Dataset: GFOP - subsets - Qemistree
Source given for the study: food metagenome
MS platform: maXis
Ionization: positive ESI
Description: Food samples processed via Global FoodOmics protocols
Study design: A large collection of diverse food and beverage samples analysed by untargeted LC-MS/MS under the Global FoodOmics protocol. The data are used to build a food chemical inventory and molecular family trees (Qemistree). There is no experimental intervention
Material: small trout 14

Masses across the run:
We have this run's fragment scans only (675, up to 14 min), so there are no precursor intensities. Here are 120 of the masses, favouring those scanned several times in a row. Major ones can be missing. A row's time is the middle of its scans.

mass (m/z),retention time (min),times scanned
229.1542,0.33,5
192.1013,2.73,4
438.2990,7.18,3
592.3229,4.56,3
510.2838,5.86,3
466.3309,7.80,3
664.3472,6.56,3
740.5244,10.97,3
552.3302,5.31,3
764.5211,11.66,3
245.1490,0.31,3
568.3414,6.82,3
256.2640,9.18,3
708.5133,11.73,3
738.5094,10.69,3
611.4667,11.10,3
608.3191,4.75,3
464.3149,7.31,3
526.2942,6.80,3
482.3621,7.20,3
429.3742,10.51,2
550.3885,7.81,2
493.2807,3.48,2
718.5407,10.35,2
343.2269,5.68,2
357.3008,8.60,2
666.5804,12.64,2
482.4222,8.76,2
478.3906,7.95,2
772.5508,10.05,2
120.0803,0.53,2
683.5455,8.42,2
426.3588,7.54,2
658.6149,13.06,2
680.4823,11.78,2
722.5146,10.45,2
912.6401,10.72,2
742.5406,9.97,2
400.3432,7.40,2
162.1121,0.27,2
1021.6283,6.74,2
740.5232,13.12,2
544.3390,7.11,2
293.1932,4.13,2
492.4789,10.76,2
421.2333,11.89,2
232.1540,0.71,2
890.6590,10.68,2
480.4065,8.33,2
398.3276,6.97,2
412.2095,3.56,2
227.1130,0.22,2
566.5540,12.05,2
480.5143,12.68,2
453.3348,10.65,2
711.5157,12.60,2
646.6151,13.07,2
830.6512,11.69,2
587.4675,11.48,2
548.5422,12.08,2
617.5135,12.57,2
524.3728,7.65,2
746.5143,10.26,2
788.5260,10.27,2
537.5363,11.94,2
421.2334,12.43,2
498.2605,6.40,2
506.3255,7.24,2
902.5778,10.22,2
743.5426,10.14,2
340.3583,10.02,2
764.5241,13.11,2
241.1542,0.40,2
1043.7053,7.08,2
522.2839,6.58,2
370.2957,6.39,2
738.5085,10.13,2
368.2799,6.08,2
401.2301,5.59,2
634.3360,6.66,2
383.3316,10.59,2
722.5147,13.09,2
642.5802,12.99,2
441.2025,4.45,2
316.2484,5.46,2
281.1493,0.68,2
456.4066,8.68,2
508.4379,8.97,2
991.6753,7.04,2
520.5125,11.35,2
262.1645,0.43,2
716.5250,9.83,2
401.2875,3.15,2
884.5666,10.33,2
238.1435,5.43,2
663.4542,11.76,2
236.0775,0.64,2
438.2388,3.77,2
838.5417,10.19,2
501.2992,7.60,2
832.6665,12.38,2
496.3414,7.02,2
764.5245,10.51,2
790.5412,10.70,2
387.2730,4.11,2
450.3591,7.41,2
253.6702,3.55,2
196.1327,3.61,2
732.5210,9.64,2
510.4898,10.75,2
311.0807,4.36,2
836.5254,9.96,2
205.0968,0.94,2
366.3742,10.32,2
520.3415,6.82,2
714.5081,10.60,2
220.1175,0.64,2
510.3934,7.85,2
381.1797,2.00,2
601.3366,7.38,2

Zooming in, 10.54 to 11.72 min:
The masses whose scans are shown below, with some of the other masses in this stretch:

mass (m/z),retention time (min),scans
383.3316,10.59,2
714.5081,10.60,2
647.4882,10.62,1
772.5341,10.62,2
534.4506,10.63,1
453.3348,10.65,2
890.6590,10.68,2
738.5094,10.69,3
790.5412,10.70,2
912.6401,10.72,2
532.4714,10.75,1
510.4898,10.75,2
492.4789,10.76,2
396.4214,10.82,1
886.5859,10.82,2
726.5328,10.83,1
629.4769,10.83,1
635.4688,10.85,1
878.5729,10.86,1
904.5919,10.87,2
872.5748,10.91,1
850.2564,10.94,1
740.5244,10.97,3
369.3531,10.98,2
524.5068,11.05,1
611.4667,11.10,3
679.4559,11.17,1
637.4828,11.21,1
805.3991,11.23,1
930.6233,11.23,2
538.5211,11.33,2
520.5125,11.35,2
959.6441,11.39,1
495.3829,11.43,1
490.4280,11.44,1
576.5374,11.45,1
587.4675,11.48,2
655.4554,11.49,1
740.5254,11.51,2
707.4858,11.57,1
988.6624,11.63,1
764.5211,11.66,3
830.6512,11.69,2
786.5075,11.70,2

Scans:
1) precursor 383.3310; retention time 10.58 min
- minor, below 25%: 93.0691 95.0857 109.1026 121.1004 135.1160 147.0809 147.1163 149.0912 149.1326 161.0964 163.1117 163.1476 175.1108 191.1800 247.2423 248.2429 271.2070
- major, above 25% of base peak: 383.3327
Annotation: Peaks explained: 247.2423 C18H31+, 175.1108 C12H15O+. Tentatively CC(C)CCCC(C)C1CCC2C3=CC=C4CC(=O)CCC4(C)C3CCC21C (C27H42O, [M+H]+). Confidence 0.64. Class: Steroids and steroid derivatives.
Ranked candidates for C27H42O [M+H]+:
- CC(C)CCCC(C)C1CCC2C3=CC=C4CC(=O)CCC4(C)C3CCC21C: 0.64
- 3,5-cholestadien-7-one, CC(C)CCCC(C)C1CCC2C3C(=O)C=C4C=CCCC4(C)C3CCC12C: 0.10
- none of these: 0.26

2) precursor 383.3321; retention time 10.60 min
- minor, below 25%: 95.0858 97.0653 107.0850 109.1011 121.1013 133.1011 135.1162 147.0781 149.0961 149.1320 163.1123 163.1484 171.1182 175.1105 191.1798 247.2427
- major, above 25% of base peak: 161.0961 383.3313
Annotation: Fragments: 247.2427 C18H31+, 175.1105 C12H15O+, 161.0961 C11H13O+. [M+H]+ of C27H42O; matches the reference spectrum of CC(C)CCCC(C)C1CCC2C3=CC=C4CC(=O)CCC4(C)C3CCC21C. The isomer Cholest-4,6-Dien-3-One (CC(C)CCCC(C)C1CCC2C3C=CC4=CC(=O)CCC4(C)C3CCC12C) fits about as well.

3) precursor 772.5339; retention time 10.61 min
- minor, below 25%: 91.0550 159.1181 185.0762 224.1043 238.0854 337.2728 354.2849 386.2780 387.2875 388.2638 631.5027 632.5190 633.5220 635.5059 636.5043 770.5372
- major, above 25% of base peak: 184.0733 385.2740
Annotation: Ion formula C45H75NO7P+; adduct and structure open. Confidence 0.97. Class: Glycerophospholipids.

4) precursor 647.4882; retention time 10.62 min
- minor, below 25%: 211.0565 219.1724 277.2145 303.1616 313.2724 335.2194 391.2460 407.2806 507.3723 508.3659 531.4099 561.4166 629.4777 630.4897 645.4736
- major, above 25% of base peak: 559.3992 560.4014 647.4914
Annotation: Neutral losses: H2O to 629.4777. No confident formula. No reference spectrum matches.

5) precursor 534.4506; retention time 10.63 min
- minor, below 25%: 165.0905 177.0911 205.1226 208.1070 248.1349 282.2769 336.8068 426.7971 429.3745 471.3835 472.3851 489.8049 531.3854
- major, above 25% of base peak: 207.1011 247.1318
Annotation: Fragments: 471.3835 C31H51O3+, 247.1318 C15H19O3+, 207.1011 C12H15O3+, 165.0905 C10H13O2+. Ion C33H60NO4+, likely [M+NH4]+ of C33H56O4; structure open. Confidence 0.96. Class: Prenol lipids.

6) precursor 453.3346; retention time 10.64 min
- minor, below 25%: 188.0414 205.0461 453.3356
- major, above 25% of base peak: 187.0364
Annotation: Ion formula probably C28H46NaO3+. Confidence 0.58.
Ranked candidates for C28H46O3 [M+Na]+:
- Cc1c(O)cc2c(c1C=O)OC(C)(CCCC(C)CCCC(C)CCCC(C)C)CC2: 0.11
- Cc1cc(O)c(C=O)c2c1OC(C)(CCCC(C)CCCC(C)CCCC(C)C)CC2: 0.10
- CC(=O)c1c(O)ccc2c1OC(C)(CCCC(C)CCCC(C)CCCC(C)C)CC2: 0.06
- CC(=O)c1cc2c(cc1O)OC(C)(CCCC(C)CCCC(C)CCCC(C)C)CC2: 0.04
- none of these: 0.69

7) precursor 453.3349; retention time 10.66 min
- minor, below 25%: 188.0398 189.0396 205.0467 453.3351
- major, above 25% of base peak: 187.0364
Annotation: Ion formula probably C28H46NaO3+. Confidence 0.58.
Ranked candidates for C28H46O3 [M+Na]+:
- Cc1c(O)cc2c(c1C=O)OC(C)(CCCC(C)CCCC(C)CCCC(C)C)CC2: 0.11
- Cc1cc(O)c(C=O)c2c1OC(C)(CCCC(C)CCCC(C)CCCC(C)C)CC2: 0.10
- CC(=O)c1c(O)ccc2c1OC(C)(CCCC(C)CCCC(C)CCCC(C)C)CC2: 0.06
- CC(=O)c1cc2c(cc1O)OC(C)(CCCC(C)CCCC(C)CCCC(C)C)CC2: 0.04
- none of these: 0.69

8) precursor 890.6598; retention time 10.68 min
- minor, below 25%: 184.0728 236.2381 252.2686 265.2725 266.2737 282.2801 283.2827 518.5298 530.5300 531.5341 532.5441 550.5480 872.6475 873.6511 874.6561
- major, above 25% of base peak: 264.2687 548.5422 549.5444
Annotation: Fragments: 548.5422 C36H70NO2+, 530.5300 C36H68NO+, 282.2801 C18H36NO+, 264.2687 C18H34N+. Ion C48H92NO13+, likely [M+H]+ of C48H91NO13; structure open. Confidence 0.99. Class: Sphingolipids.

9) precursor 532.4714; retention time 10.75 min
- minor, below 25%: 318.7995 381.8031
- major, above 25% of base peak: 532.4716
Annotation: Ion formula C32H63NNaO3+; adduct and structure open. This ion alone may not settle the call.

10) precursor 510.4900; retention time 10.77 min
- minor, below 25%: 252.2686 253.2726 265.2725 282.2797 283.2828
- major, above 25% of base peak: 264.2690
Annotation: Peaks explained: 282.2797 C18H36NO+, 264.2690 C18H34N+. Level 3: Cer 18:1;O2/14:0 | C32H63NO3 | [M+H]+. Double-bond positions are not determined.

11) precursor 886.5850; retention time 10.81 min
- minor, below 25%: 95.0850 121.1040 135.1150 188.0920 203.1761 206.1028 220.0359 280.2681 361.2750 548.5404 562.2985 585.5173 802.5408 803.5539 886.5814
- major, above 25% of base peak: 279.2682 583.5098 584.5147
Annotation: Fragments: 583.5098 C39H67O3+, 279.2682 C19H35O+. [M+H]+ of C47H84NO12P; a weak lead is CCCCCC=CCC=CCC=CCC=CCCCC(=O)OC(COC=CCCCCCCCCCCCCCC)COP(=O)(O)OCCNCC1(O)OCC(O)C(O)C1O or something close to it. Confidence 0.66. Class: Glycerophospholipids.

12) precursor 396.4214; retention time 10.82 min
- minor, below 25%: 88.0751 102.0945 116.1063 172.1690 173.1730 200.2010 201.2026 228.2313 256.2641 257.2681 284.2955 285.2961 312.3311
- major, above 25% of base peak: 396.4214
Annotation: Fragments: 284.2955 C18H38NO+, 256.2641 C16H34NO+, 200.2010 C12H26NO+, 172.1690 C10H22NO+. [M+H]+ of C26H53NO; a weak lead is N-octyloctadecanamide, CCCCCCCCCCCCCCCCCC(=O)NCCCCCCCC or something close to it. Confidence 0.52. Class: Fatty Acyls.
Ranked candidates for C26H53NO [M+H]+:
- N-octyloctadecanamide, CCCCCCCCCCCCCCCCCC(=O)NCCCCCCCC: 0.13
- N-hexadecyldecanamide, CCCCCCCCCCCCCCCCNC(=O)CCCCCCCCC: 0.12
- 16-methyl-N-octylheptadecanamide, CCCCCCCCNC(=O)CCCCCCCCCCCCCCC(C)C: 0.07
- N,N-dioctyldecanamide, CCCCCCCCCC(=O)N(CCCCCCCC)CCCCCCCC: 0.04
- none of these: 0.64

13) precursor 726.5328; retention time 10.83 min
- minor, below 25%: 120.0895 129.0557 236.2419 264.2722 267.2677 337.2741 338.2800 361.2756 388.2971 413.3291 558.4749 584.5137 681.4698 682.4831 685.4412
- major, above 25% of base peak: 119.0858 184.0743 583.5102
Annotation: Neutral losses: C2H7N to 681.4698. Small ions: 119.0858 C9H11+. Ranked ion formulas (unconfirmed): C44H72NO7+, score 0.24. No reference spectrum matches.

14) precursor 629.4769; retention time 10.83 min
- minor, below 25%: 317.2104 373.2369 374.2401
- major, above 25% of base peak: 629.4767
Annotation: Ion formula probably C37H66NaO6+.

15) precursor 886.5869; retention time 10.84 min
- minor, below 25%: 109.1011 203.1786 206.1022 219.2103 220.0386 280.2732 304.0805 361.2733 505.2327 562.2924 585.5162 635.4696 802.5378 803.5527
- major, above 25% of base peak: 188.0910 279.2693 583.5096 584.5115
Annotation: Assigned ions: 583.5096 C39H67O3+, 361.2733 C23H37O3+, 279.2693 C19H35O+, 188.0910 C8H14NO4+. [M+H]+ of C47H84NO12P; a weak lead is CCCCCC=CCC=CCC=CCC=CCCCC(=O)OC(COC=CCCCCCCCCCCCCCC)COP(=O)(O)OCCNCC1(O)OCC(O)C(O)C1O or something close to it. Confidence 0.67. Class: Glycerophospholipids.

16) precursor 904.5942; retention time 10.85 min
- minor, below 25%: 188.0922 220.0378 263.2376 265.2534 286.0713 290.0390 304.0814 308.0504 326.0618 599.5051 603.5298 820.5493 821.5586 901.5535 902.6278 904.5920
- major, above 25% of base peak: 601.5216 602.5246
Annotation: Ion C47H87NO13P+, likely [M+H]+ of C47H86NO13P; structure open. Confidence 0.94. Class: Glycerophospholipids.
Ranked candidates for C47H86NO13P [M+H]+:
- CCCCCC=CCC=CCCCCCCCC(=O)OC(COC(=O)CCCCCCCC=CCCCCCCCC)COP(=O)(O)OCCNCC1(O)OCC(O)C(O)C1O (in silico): 0.10
- none of these: 0.90

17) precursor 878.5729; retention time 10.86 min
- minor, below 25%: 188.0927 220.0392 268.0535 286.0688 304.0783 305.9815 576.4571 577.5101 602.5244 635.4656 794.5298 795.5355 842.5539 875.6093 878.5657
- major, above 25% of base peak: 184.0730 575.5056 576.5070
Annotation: Fragments: 794.5298 C44H77NO9P+, 575.5056 C37H67O4+, 304.0783 C8H19NO9P+, 188.0927 C8H14NO4+. Ion C45H85NO13P+, likely [M+H]+ of C45H84NO13P; structure open. Confidence 0.96. Class: Glycerophospholipids.

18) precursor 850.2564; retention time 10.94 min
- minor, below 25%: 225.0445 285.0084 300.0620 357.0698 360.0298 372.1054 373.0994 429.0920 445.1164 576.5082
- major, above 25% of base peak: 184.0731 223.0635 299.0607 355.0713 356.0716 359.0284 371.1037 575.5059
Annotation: Likely siloxane background ion. This scan alone may not settle the call. Confidence 0.93.

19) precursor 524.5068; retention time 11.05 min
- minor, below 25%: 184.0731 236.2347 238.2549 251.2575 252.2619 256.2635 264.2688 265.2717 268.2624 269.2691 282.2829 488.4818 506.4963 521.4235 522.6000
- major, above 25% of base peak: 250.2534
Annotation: Peaks explained: 268.2624 C17H34NO+, 250.2534 C17H32N+. Ion C33H66NO3+, likely [M+H]+ of C33H65NO3; structure open. Confidence 1.00. Class: Sphingolipids.

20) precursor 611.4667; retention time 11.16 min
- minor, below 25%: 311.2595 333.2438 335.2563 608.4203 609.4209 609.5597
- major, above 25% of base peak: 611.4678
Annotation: Ion formula probably C39H63O5+. Confidence 0.61.

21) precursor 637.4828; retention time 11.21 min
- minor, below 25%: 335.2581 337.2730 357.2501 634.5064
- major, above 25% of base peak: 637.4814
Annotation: Ion formula probably C39H66NaO5+.

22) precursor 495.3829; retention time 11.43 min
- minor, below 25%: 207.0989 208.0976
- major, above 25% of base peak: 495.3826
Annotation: Ion formula C31H52NaO3+; adduct and structure open. This ion alone may not settle the call.

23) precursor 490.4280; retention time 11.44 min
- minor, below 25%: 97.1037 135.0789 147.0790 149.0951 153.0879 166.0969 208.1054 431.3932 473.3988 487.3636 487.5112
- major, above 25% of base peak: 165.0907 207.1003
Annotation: Fragment formulas: 207.1003 C12H15O3+, 165.0907 C10H13O2+. Tentative: alpha-TOCHOPHERYL ACETATE (C31H52O3, [M+NH4]+), CC(=O)Oc1c(C)c(C)c2c(c1C)CCC(C)(CCCC(C)CCCC(C)CCCC(C)C)O2, or a close isomer. Branching and double-bond position are not determined by this spectrum. Class: Prenol lipids.

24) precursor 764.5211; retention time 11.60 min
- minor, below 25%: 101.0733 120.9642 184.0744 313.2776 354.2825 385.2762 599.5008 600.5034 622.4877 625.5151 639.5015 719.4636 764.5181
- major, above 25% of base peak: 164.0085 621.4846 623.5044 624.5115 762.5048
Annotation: Neutral losses: C2H7N to 719.4636, C2H8NO4P to 623.5044. Ion formula probably C43H75NO8P+. Confidence 0.84.

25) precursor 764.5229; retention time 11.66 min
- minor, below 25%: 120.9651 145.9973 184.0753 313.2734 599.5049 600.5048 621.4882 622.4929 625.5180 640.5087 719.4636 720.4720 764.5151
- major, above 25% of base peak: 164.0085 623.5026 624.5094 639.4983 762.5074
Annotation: Neutral losses: C2H7N to 719.4636, C2H8NO4P to 623.5026. Ion formula probably C43H75NO8P+. Confidence 0.84.

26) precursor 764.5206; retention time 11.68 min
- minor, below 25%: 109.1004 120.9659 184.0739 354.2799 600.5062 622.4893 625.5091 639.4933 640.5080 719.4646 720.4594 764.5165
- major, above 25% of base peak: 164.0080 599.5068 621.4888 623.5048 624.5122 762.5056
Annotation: Neutral losses: C2H7N to 719.4646. Assigned ions: 720.4594 C40H67NO8P+, 719.4646 C41H68O8P+, 624.5122 C37H71NO4P+, 600.5062 C35H71NO4P+. Ion formula probably C43H75NO8P+. Confidence 0.84.

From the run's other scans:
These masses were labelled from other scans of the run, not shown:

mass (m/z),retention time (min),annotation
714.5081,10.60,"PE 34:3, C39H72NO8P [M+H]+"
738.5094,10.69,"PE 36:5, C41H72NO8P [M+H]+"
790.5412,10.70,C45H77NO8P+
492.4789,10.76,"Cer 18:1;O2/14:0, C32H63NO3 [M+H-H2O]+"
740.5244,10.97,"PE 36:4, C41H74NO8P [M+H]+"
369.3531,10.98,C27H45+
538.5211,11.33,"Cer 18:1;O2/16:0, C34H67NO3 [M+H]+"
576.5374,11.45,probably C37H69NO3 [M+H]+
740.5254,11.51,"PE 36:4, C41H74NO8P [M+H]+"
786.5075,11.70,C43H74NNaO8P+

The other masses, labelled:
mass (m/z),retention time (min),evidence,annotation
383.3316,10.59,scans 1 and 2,"putatively CC(C)CCCC(C)C1CCC2C3=CC=C4CC(=O)CCC4(C)C3CCC21C or an isomer, C27H42O [M+H]+"
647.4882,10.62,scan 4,unknown
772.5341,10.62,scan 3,C45H75NO7P+
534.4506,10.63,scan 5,probably C33H56O4 [M+NH4]+
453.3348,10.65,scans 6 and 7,tentatively C28H46NaO3+
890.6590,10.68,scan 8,probably C48H91NO13 [M+H]+
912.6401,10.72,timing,probably [M+Na]+ of the molecule that gives 890.6590 (C48H91NO13)
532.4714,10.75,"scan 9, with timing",probably [M+Na]+ of the molecule that gives 510.4898 (Cer 18:1;O2/14:0)
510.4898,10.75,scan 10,"Cer 18:1;O2/14:0, C32H63NO3 [M+H]+"
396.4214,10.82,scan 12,"tentatively N-octyloctadecanamide or an isomer, C26H53NO [M+H]+, usually a lab contaminant"
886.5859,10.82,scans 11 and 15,"tentatively CCCCCC=CCC=CCC=CCC=CCCCC(=O)OC(COC=CCCCCCCCCCCCCCC)COP(=O)(O)OCCNCC1(O)OCC(O)C(O)C1O or an isomer, C47H84NO12P [M+H]+"
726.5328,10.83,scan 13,unknown
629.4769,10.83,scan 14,tentatively C37H66NaO6+
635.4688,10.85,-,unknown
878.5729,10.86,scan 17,probably C45H84NO13P [M+H]+
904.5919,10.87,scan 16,probably C47H86NO13P [M+H]+
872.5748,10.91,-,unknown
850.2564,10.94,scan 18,probably a siloxane background ion
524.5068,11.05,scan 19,probably C33H65NO3 [M+H]+
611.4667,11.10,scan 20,tentatively C39H63O5+
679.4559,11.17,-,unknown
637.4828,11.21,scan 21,tentatively C39H66NaO5+
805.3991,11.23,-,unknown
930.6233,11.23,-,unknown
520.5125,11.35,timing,probably [M+H-H2O]+ of the molecule that gives 538.5211 (Cer 18:1;O2/16:0)
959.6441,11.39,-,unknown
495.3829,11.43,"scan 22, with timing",probably [M+Na]+ of the molecule that gives 490.4280 (tentatively alpha-TOCHOPHERYL ACETATE or an isomer)
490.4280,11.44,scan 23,"tentatively alpha-TOCHOPHERYL ACETATE or an isomer, C31H52O3 [M+NH4]+"
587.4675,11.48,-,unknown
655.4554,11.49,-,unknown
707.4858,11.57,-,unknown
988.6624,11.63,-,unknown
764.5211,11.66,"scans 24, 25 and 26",tentatively C43H75NO8P+
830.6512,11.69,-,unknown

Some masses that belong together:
- At 10.68 min, 2 masses probably come from one molecule, C48H91NO13: 890.6590 [M+H]+ and 912.6401 [M+Na]+.
- At 10.75 min, 2 masses probably come from one molecule, Cer 18:1;O2/14:0 (C32H63NO3): 510.4898 [M+H]+ and 532.4714 [M+Na]+.
- At 11.33 min, 2 masses probably come from one molecule, Cer 18:1;O2/16:0 (C34H67NO3): 538.5211 [M+H]+ and 520.5125 [M+H-H2O]+.
- At 11.44 min, 2 masses probably come from one molecule, tentatively alpha-TOCHOPHERYL ACETATE or an isomer (C31H52O3): 490.4280 [M+NH4]+ and 495.3829 [M+Na]+.